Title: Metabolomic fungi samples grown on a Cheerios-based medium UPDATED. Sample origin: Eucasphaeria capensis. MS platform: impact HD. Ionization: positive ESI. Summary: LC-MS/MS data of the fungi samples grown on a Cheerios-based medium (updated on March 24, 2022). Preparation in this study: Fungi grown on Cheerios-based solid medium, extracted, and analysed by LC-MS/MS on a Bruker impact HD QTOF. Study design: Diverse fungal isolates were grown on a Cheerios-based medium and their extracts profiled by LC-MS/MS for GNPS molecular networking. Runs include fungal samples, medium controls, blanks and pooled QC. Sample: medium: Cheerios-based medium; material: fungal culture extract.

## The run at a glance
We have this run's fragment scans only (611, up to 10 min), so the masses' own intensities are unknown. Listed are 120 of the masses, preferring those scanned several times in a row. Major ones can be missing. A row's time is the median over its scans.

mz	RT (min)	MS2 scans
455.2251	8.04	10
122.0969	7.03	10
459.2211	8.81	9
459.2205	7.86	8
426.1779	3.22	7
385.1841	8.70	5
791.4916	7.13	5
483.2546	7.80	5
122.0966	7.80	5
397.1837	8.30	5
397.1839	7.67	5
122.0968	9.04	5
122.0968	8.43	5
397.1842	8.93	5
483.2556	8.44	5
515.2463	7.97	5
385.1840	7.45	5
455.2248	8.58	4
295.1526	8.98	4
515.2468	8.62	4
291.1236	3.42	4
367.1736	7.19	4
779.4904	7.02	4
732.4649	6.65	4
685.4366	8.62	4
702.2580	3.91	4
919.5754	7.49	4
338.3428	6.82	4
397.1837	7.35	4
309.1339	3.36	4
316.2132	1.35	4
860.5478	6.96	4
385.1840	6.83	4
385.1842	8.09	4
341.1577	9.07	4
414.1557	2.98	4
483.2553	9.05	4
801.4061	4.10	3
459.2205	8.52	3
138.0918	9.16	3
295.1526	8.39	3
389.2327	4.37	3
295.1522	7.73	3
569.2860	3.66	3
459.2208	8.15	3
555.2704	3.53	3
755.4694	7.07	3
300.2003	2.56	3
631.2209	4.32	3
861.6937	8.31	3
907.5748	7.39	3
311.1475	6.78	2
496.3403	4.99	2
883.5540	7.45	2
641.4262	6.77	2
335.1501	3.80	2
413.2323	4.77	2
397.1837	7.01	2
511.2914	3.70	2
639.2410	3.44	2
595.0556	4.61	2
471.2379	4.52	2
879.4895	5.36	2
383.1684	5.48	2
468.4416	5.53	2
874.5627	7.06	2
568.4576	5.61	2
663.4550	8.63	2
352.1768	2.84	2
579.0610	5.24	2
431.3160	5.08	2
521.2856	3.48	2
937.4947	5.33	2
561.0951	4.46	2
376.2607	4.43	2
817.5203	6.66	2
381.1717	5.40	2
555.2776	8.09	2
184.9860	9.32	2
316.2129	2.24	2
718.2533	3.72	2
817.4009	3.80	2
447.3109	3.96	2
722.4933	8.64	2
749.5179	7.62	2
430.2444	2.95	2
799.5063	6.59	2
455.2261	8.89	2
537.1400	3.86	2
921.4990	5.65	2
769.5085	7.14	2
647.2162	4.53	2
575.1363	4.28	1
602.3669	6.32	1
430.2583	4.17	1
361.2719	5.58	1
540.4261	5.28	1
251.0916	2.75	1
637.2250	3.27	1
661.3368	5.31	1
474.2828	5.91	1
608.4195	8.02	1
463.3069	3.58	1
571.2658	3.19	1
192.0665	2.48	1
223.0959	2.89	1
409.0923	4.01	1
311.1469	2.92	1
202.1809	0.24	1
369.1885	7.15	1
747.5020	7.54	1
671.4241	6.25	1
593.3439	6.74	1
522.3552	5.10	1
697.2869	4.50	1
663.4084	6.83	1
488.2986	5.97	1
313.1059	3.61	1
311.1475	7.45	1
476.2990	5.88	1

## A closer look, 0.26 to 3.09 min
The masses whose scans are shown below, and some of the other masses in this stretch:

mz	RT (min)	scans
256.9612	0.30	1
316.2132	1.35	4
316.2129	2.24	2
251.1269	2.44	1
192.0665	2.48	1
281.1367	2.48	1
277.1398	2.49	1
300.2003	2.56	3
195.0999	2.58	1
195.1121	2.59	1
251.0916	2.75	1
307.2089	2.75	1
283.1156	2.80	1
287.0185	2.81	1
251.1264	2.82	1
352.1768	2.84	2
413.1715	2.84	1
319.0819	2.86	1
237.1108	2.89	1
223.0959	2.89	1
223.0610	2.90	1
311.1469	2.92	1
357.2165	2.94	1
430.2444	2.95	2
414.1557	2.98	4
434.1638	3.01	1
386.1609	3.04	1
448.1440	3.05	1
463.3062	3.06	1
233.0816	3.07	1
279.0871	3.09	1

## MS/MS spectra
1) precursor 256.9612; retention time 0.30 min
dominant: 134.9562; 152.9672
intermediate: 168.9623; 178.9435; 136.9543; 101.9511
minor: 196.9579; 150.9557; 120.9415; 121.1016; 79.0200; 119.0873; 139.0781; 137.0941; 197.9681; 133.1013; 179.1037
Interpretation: Likely inorganic or metal-containing ion. Estimated probability 0.80.

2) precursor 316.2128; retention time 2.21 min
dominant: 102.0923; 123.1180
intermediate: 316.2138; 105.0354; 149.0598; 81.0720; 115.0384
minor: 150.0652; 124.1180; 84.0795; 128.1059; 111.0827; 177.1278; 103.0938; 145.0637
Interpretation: C16H30NO5+; most likely C16H29NO5 as [M+H]+. No structure assigned. This scan alone may not settle the call. Estimated probability 0.83.
Assigned peaks: 102.0923: C5H12NO+; 115.0384: C5H7O3+; 123.1180: C9H15+; 149.0598: C9H9O2+; 316.2138: C16H30NO5+ precursor
Structure candidates for C16H29NO5 [M+H]+, most likely first: 0.17 COC(=O)CCC(=O)OCCN1C(C)(C)CC(O)CC1(C)C; 0.04 COC(=O)CCC(=O)OC1CC(C)(C)N(CCO)C(C)(C)C1 (in silico); 0.79 other

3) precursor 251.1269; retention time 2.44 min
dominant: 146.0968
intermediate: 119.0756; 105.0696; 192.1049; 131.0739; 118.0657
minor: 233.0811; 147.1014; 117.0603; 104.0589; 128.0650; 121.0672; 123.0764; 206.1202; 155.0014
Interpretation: Tentative composition C12H20NaO4+. This ion alone may not settle the call. Much of the strong signal is not assigned to this ion.

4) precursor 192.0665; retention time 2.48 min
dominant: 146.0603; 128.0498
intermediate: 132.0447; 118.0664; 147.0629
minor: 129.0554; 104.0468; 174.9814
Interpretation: Level 2: (2-oxo-2,3-dihydro-1H-indol-3-yl)acetic acid | C10H9NO3 | [M+H]+ | O=C(O)CC1C(O)=Nc2ccccc21. Belongs to Organoheterocyclic compounds / Indoles and derivatives.
Assigned peaks: 118.0664: C8H8N+ (C2H2O3 lost); 128.0498: C9H6N+ (CH2O2 + H2O lost); 132.0447: C8H6NO+ (*C1C(O)=Nc2ccccc21); 146.0603: C9H8NO+ (CH2O2 lost)

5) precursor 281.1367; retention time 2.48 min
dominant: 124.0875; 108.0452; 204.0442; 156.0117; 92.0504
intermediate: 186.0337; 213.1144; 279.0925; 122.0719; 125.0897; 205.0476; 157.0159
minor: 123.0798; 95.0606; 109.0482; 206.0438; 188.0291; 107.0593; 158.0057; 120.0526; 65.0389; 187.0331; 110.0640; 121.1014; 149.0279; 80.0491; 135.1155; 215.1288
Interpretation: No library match. Formula: undetermined. Low-mass fragments fit 95.0606 C5H7N2+, 92.0504 C6H6N+.

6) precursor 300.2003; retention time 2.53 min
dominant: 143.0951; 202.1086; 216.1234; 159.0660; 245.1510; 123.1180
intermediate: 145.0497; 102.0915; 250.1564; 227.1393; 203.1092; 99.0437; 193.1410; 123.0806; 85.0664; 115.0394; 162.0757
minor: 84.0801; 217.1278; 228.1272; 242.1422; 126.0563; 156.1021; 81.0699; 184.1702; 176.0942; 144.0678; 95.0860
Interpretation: Tentative composition C12H30NO7+. This spectrum alone may not be enough to confirm it. Estimated probability 0.67.
Assigned peaks: 81.0699: C6H9+; 95.0860: C7H11+; 99.0437: C5H7O2+; 115.0394: C5H7O3+; 123.0806: C8H11O+; 123.1180: C9H15+; 145.0497: C6H9O4+; 156.1021: C8H14NO2+; 159.0660: C7H11O4+; 162.0757: C6H12NO4+; 184.1702: C11H22NO+; 202.1086: C9H16NO4+; 216.1234: C10H18NO4+

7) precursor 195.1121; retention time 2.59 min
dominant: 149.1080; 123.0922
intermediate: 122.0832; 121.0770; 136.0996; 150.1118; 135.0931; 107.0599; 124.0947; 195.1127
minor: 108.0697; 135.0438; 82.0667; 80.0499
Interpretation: C10H15N2O2+; most likely C10H14N2O2 as [M+H]+. No structure assigned. Estimated probability 0.96. Class: Diazines.
Assigned peaks: 107.0599: C6H7N2+ (C4H8O2 lost); 121.0770: C7H9N2+ (C3H6O2 lost); 122.0832: C7H10N2+•; 123.0922: C7H11N2+ (C3H4O2 lost); 135.0438: C8H7O2+ (C2H8N2 lost); 135.0931: C8H11N2+ (C2H4O2 lost); 136.0996: C8H12N2+•; 149.1080: C9H13N2+ (CH2O2 lost); 195.1127: C10H15N2O2+ precursor
Structure candidates for C10H14N2O2 [M+H]+, most likely first: 0.10 4-(5,6-dimethylpyrazin-2-yl)butanoic acid, Cc1ncc(CCCC(=O)O)nc1C; 0.07 Cc1cnc(C)c(CCCC(=O)O)n1 (in silico); 0.04 Cc1cnc(CCCC(=O)O)c(C)n1 (in silico); 0.79 other

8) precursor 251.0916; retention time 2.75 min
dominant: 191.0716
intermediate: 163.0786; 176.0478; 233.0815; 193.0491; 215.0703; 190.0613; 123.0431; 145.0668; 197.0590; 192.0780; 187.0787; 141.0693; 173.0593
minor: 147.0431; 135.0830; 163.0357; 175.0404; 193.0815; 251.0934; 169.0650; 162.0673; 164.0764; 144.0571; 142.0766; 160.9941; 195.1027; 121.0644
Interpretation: C13H15O5+; most likely C13H14O5 as [M+H]+. No structure assigned. Estimated probability 0.95.
Assigned peaks: 141.0693: C11H9+; 169.0650: C12H9O+; 173.0593: C11H9O2+ (C2H6O3 lost); 175.0404: C10H7O3+ (C3H8O2 lost); 176.0478: C10H8O3+•; 191.0716: C11H11O3+ (C2H4O2 lost); 193.0491: C10H9O4+ (C3H6O lost); 197.0590: C13H9O2+ (3 H2O lost); 215.0703: C13H11O3+ (2 H2O lost); 233.0815: C13H13O4+ (H2O lost); 251.0934: C13H15O5+ precursor
Structure candidates for C13H14O5 [M+H]+, most likely first: 0.12 CC(=O)CC1(O)CC(=O)c2c(O)cc(O)cc2C1; 0.06 CC(=O)C1c2cc(O)cc(O)c2C(=O)CC1(C)O; 0.04 6,7-dimethoxy-3-(2-oxopropyl)-3H-2-benzofuran-1-one, COc1ccc2c(c1OC)C(=O)OC2CC(C)=O; 0.78 other

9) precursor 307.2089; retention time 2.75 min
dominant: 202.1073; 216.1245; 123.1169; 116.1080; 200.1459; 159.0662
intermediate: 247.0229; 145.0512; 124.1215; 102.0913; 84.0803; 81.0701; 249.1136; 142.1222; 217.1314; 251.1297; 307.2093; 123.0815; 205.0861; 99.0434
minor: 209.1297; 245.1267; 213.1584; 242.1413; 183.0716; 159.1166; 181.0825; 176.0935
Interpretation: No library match. Formula: undetermined. Low-mass fragments fit 123.1169 C9H15+, 123.0815 C8H11O+, 84.0803 C5H10N+, 81.0701 C6H9+.

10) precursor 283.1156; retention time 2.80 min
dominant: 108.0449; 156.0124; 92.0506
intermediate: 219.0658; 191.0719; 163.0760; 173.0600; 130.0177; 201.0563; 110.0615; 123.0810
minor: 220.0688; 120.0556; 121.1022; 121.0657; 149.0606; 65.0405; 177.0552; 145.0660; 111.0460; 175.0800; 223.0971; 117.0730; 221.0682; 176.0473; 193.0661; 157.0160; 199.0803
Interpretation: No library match. Formula: undetermined. Low-mass fragments fit 121.1022 C9H13+, 92.0506 C6H6N+.

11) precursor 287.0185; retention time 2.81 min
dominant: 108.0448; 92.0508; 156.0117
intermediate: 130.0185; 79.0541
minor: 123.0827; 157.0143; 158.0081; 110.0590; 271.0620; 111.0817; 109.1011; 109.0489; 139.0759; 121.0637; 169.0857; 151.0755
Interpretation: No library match. Formula: undetermined. Low-mass fragments fit 79.0541 C6H7+.

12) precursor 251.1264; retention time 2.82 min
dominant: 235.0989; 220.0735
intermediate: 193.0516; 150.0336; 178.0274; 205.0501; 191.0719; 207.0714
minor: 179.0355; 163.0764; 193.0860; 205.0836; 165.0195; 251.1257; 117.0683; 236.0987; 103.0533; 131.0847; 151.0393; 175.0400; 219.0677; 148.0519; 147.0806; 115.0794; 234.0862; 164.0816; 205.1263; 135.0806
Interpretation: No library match. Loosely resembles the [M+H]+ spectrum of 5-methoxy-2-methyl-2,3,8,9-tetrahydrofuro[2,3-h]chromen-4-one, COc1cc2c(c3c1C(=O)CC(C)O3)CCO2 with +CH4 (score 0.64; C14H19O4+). Tentative formulas, best first: C14H19O4+ 0.23.

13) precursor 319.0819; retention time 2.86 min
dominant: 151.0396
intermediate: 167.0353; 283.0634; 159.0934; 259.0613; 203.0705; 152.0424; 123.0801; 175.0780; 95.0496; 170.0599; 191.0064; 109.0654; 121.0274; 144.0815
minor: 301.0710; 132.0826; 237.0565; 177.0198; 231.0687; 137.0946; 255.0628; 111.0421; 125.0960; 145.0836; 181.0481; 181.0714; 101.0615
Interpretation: C16H15O7+; most likely C16H14O7 as [M+H]+. No structure assigned. Estimated probability 0.95.
Assigned peaks: 95.0496: C6H7O+; 109.0654: C7H9O+; 123.0801: C8H11O+; 151.0396: C8H7O3+; 167.0353: C8H7O4+; 177.0198: C9H5O4+; 203.0705: C12H11O3+; 237.0565: C15H9O3+; 259.0613: C14H11O5+ (C2H4O2 lost); 301.0710: C16H13O6+ (H2O lost)
Structure candidates for C16H14O7 [M+H]+, most likely first: 0.29 Octoketide 4b, Cc1cc(O)cc2c1C(=O)CC(O)(Cc1cc(=O)cc(O)o1)O2; 0.07 Cc1cc(O)cc(O)c1C(=O)Cc1cc(O)cc(O)c1C(=O)O (in silico); 0.64 other

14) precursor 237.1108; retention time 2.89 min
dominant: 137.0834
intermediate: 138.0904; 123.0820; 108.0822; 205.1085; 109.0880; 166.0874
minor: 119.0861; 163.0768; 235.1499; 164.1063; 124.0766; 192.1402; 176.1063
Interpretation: Tentative composition C13H17O4+. This scan alone may not settle the call. Much of the strong signal is not assigned to this ion.

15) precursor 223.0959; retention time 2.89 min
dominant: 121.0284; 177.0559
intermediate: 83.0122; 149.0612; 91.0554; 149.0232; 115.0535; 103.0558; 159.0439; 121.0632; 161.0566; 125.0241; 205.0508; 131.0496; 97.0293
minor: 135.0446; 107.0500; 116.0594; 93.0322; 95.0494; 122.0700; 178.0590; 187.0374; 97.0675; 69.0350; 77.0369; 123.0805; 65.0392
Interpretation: C12H15O4+; most likely C12H14O4 as [M+H]+. No structure assigned. Estimated probability 0.82.
Assigned peaks: 83.0122: C4H3O2+; 91.0554: C7H7+; 95.0494: C6H7O+; 97.0293: C5H5O2+; 103.0558: C8H7+; 107.0500: C7H7O+; 115.0535: C9H7+; 121.0284: C7H5O2+; 125.0241: C6H5O3+ (C6H10O lost); 131.0496: C9H7O+ (C3H8O3 lost); 135.0446: C8H7O2+ (C4H8O2 lost); 149.0232: C8H5O3+ (C4H10O lost); 149.0612: C9H9O2+ (C3H6O2 lost); 159.0439: C10H7O2+; 177.0559: C10H9O3+ (C2H6O lost)

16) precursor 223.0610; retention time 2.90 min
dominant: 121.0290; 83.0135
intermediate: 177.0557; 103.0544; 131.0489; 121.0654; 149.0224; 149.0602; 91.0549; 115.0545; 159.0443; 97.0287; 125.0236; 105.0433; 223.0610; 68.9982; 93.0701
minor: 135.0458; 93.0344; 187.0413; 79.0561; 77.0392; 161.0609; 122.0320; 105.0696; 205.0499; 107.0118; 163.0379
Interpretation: C11H11O5+; most likely C11H10O5 as [M+H]+. No structure assigned. Estimated probability 0.99.
Assigned peaks: 68.9982: C3HO2+; 77.0392: C6H5+; 83.0135: C4H3O2+; 91.0549: C7H7+; 93.0344: C6H5O+; 93.0701: C7H9+; 97.0287: C5H5O2+; 103.0544: C8H7+; 105.0696: C8H9+; 115.0545: C9H7+; 121.0290: C7H5O2+; 121.0654: C8H9O+; 125.0236: C6H5O3+ (C5H6O2 lost); 131.0489: C9H7O+ (C2H4O4 lost); 135.0458: C8H7O2+ (C3H4O3 lost); 149.0602: C9H9O2+ (C2H2O3 lost); 159.0443: C10H7O2+ (CH2O2 + H2O lost); 161.0609: C10H9O2+ (CH2O3 lost); 177.0557: C10H9O3+ (CH2O2 lost); 205.0499: C11H9O4+ (H2O lost); 223.0610: C11H11O5+ precursor

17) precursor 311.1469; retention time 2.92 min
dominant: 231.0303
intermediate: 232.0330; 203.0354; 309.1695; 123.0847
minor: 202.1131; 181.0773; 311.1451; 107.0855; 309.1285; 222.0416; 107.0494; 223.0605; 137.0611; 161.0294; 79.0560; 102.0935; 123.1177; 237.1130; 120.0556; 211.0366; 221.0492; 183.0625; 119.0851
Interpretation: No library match. Formula: undetermined. Low-mass fragments fit 123.1177 C9H15+, 107.0855 C8H11+.

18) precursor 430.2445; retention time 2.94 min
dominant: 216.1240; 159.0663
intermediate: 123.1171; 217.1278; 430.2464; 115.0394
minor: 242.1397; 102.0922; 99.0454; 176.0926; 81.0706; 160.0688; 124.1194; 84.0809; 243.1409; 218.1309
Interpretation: [M+H]+ of C21H35NO8, probably COC(=O)CCC(=O)OCCN1C(C)(C)CC(OC(=O)CCC(=O)OC)CC1(C)C. Estimated probability 0.78. Class: Carboxylic acids and derivatives.
Assigned peaks: 99.0454: C5H7O2+; 102.0922: C5H12NO+; 115.0394: C5H7O3+ (*C(=O)CCC(=O)OC); 123.1171: C9H15+; 159.0663: C7H11O4+ (*CCOC(=O)CCC(=O)OC); 216.1240: C10H18NO4+; 242.1397: C12H20NO4+; 430.2464: C21H36NO8+ precursor
Structure candidates for C21H35NO8 [M+H]+, most likely first: 0.78 COC(=O)CCC(=O)OCCN1C(C)(C)CC(OC(=O)CCC(=O)OC)CC1(C)C; 0.22 other

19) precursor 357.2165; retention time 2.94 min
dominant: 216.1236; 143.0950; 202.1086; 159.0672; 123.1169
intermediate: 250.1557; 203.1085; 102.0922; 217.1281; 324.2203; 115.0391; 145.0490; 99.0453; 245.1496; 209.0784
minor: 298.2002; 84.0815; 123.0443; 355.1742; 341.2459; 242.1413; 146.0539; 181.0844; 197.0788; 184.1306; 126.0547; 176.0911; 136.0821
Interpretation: Likely magnesium adduct ion: MgC17H34N2O2Cl+. Estimated probability 0.51.

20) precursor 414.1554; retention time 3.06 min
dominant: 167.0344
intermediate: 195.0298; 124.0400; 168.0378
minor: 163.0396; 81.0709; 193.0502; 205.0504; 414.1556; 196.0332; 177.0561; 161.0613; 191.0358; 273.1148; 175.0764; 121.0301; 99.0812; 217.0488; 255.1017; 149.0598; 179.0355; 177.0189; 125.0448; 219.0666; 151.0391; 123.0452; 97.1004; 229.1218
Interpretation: C22H24NO7+; most likely C22H23NO7 as [M+H]+. No structure assigned. Estimated probability 0.76.
Assigned peaks: 81.0709: C6H9+; 124.0400: C6H6NO2+; 163.0396: C9H7O3+; 167.0344: C8H7O4+; 193.0502: C10H9O4+; 195.0298: C9H7O5+; 205.0504: C11H9O4+; 414.1556: C22H24NO7+ precursor

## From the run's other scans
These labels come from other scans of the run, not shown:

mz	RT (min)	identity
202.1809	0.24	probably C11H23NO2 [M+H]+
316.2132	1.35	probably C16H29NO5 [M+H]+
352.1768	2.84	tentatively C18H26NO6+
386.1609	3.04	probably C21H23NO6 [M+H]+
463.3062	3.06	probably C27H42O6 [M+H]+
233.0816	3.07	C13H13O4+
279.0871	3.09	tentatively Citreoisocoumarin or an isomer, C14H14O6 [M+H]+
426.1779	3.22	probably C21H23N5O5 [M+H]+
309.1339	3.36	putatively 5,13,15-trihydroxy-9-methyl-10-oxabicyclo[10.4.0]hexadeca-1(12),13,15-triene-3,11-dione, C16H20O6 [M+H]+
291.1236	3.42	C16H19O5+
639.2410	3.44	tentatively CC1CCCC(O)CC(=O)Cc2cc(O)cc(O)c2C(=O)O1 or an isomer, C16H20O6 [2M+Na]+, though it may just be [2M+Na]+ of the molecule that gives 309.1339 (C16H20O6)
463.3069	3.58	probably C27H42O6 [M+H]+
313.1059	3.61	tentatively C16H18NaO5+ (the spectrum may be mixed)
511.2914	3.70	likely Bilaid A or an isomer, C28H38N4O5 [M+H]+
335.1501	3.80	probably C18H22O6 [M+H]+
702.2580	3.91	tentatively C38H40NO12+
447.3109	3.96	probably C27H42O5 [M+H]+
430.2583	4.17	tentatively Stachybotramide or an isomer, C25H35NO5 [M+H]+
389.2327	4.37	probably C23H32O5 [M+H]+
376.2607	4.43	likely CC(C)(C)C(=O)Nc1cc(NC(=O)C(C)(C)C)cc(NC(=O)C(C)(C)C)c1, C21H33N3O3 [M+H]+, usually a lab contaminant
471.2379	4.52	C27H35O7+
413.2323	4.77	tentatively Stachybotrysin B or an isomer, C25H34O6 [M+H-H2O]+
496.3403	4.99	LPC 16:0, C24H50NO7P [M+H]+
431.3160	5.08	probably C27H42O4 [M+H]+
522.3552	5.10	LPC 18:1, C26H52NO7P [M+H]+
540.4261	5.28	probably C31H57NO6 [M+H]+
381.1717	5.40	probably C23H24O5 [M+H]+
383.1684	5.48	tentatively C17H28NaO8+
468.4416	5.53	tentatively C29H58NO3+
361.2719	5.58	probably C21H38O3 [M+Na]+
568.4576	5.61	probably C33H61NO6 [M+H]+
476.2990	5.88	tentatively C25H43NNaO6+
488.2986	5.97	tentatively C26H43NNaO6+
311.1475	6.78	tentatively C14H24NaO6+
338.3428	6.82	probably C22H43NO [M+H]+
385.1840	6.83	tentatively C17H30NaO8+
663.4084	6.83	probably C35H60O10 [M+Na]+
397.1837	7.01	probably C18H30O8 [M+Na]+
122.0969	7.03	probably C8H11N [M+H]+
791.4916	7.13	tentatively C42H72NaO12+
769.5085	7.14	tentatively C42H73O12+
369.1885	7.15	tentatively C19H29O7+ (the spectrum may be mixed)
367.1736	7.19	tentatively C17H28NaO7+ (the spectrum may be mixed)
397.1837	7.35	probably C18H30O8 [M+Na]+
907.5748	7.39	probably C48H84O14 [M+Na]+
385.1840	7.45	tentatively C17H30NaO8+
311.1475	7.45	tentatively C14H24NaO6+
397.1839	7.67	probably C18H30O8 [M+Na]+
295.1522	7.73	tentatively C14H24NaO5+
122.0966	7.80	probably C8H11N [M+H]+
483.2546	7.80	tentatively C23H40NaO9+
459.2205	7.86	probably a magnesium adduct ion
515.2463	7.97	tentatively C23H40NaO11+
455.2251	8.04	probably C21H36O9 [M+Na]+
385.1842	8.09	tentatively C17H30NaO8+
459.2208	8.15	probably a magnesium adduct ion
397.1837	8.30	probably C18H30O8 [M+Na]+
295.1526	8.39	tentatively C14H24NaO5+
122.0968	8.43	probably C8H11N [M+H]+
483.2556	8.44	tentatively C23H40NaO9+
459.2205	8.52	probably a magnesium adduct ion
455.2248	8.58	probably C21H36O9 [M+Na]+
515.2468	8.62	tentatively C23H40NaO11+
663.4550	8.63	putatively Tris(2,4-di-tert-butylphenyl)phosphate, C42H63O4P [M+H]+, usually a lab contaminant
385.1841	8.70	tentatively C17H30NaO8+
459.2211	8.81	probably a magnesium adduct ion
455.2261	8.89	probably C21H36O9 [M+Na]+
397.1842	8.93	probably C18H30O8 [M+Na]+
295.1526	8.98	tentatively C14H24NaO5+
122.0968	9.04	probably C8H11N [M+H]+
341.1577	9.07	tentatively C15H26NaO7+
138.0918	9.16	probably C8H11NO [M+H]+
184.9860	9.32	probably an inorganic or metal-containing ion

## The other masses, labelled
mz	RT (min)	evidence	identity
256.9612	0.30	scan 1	probably an inorganic or metal-containing ion
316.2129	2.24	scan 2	probably C16H29NO5 [M+H]+
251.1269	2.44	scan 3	tentatively C12H20NaO4+ (the spectrum may be mixed)
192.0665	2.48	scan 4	putatively (2-oxo-2,3-dihydro-1H-indol-3-yl)acetic acid, C10H9NO3 [M+H]+
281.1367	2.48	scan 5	no label
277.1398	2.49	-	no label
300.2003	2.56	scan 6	tentatively C12H30NO7+
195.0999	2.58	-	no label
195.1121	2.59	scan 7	probably C10H14N2O2 [M+H]+
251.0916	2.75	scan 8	probably C13H14O5 [M+H]+
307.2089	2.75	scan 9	no label
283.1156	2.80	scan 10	no label
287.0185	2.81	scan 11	no label
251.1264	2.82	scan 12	no label
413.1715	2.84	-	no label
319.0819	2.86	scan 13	probably C16H14O7 [M+H]+
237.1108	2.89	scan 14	tentatively C13H17O4+ (the spectrum may be mixed)
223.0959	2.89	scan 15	probably C12H14O4 [M+H]+
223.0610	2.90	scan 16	probably C11H10O5 [M+H]+
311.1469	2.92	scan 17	no label
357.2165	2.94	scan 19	probably a magnesium adduct ion
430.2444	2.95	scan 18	likely COC(=O)CCC(=O)OCCN1C(C)(C)CC(OC(=O)CCC(=O)OC)CC1(C)C, C21H35NO8 [M+H]+, usually a lab contaminant
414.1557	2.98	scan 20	probably C22H23NO7 [M+H]+
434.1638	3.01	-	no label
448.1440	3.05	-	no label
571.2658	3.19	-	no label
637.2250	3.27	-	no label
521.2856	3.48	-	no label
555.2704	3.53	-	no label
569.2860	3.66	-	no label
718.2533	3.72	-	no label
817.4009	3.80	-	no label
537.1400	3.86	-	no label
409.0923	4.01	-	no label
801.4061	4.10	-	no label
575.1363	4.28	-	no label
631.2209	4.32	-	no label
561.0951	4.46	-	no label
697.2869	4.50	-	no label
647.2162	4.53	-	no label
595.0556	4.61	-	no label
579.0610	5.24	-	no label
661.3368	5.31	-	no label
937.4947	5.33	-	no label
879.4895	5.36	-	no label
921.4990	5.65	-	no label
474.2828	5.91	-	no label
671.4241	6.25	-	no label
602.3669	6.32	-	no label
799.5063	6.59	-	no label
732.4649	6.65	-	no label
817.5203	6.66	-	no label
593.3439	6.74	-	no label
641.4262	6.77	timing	probably [M+H]+ of the molecule that gives 663.4084 (C35H60O10)
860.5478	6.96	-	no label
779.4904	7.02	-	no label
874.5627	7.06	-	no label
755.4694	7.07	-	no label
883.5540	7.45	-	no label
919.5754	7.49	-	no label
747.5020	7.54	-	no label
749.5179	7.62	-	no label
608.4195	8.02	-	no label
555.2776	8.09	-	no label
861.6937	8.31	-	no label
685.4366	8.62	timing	probably [M+Na]+ of the molecule that gives 663.4550 (putatively Tris(2,4-di-tert-butylphenyl)phosphate), usually a lab contaminant
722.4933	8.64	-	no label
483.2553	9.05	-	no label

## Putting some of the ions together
- At 6.83 min, 2 masses probably come from one molecule, C35H60O10: 663.4084 [M+Na]+ and 641.4262 [M+H]+.
- At 8.63 min, 2 masses probably come from one molecule, putatively Tris(2,4-di-tert-butylphenyl)phosphate (C42H63O4P), usually a lab contaminant: 663.4550 [M+H]+ and 685.4366 [M+Na]+.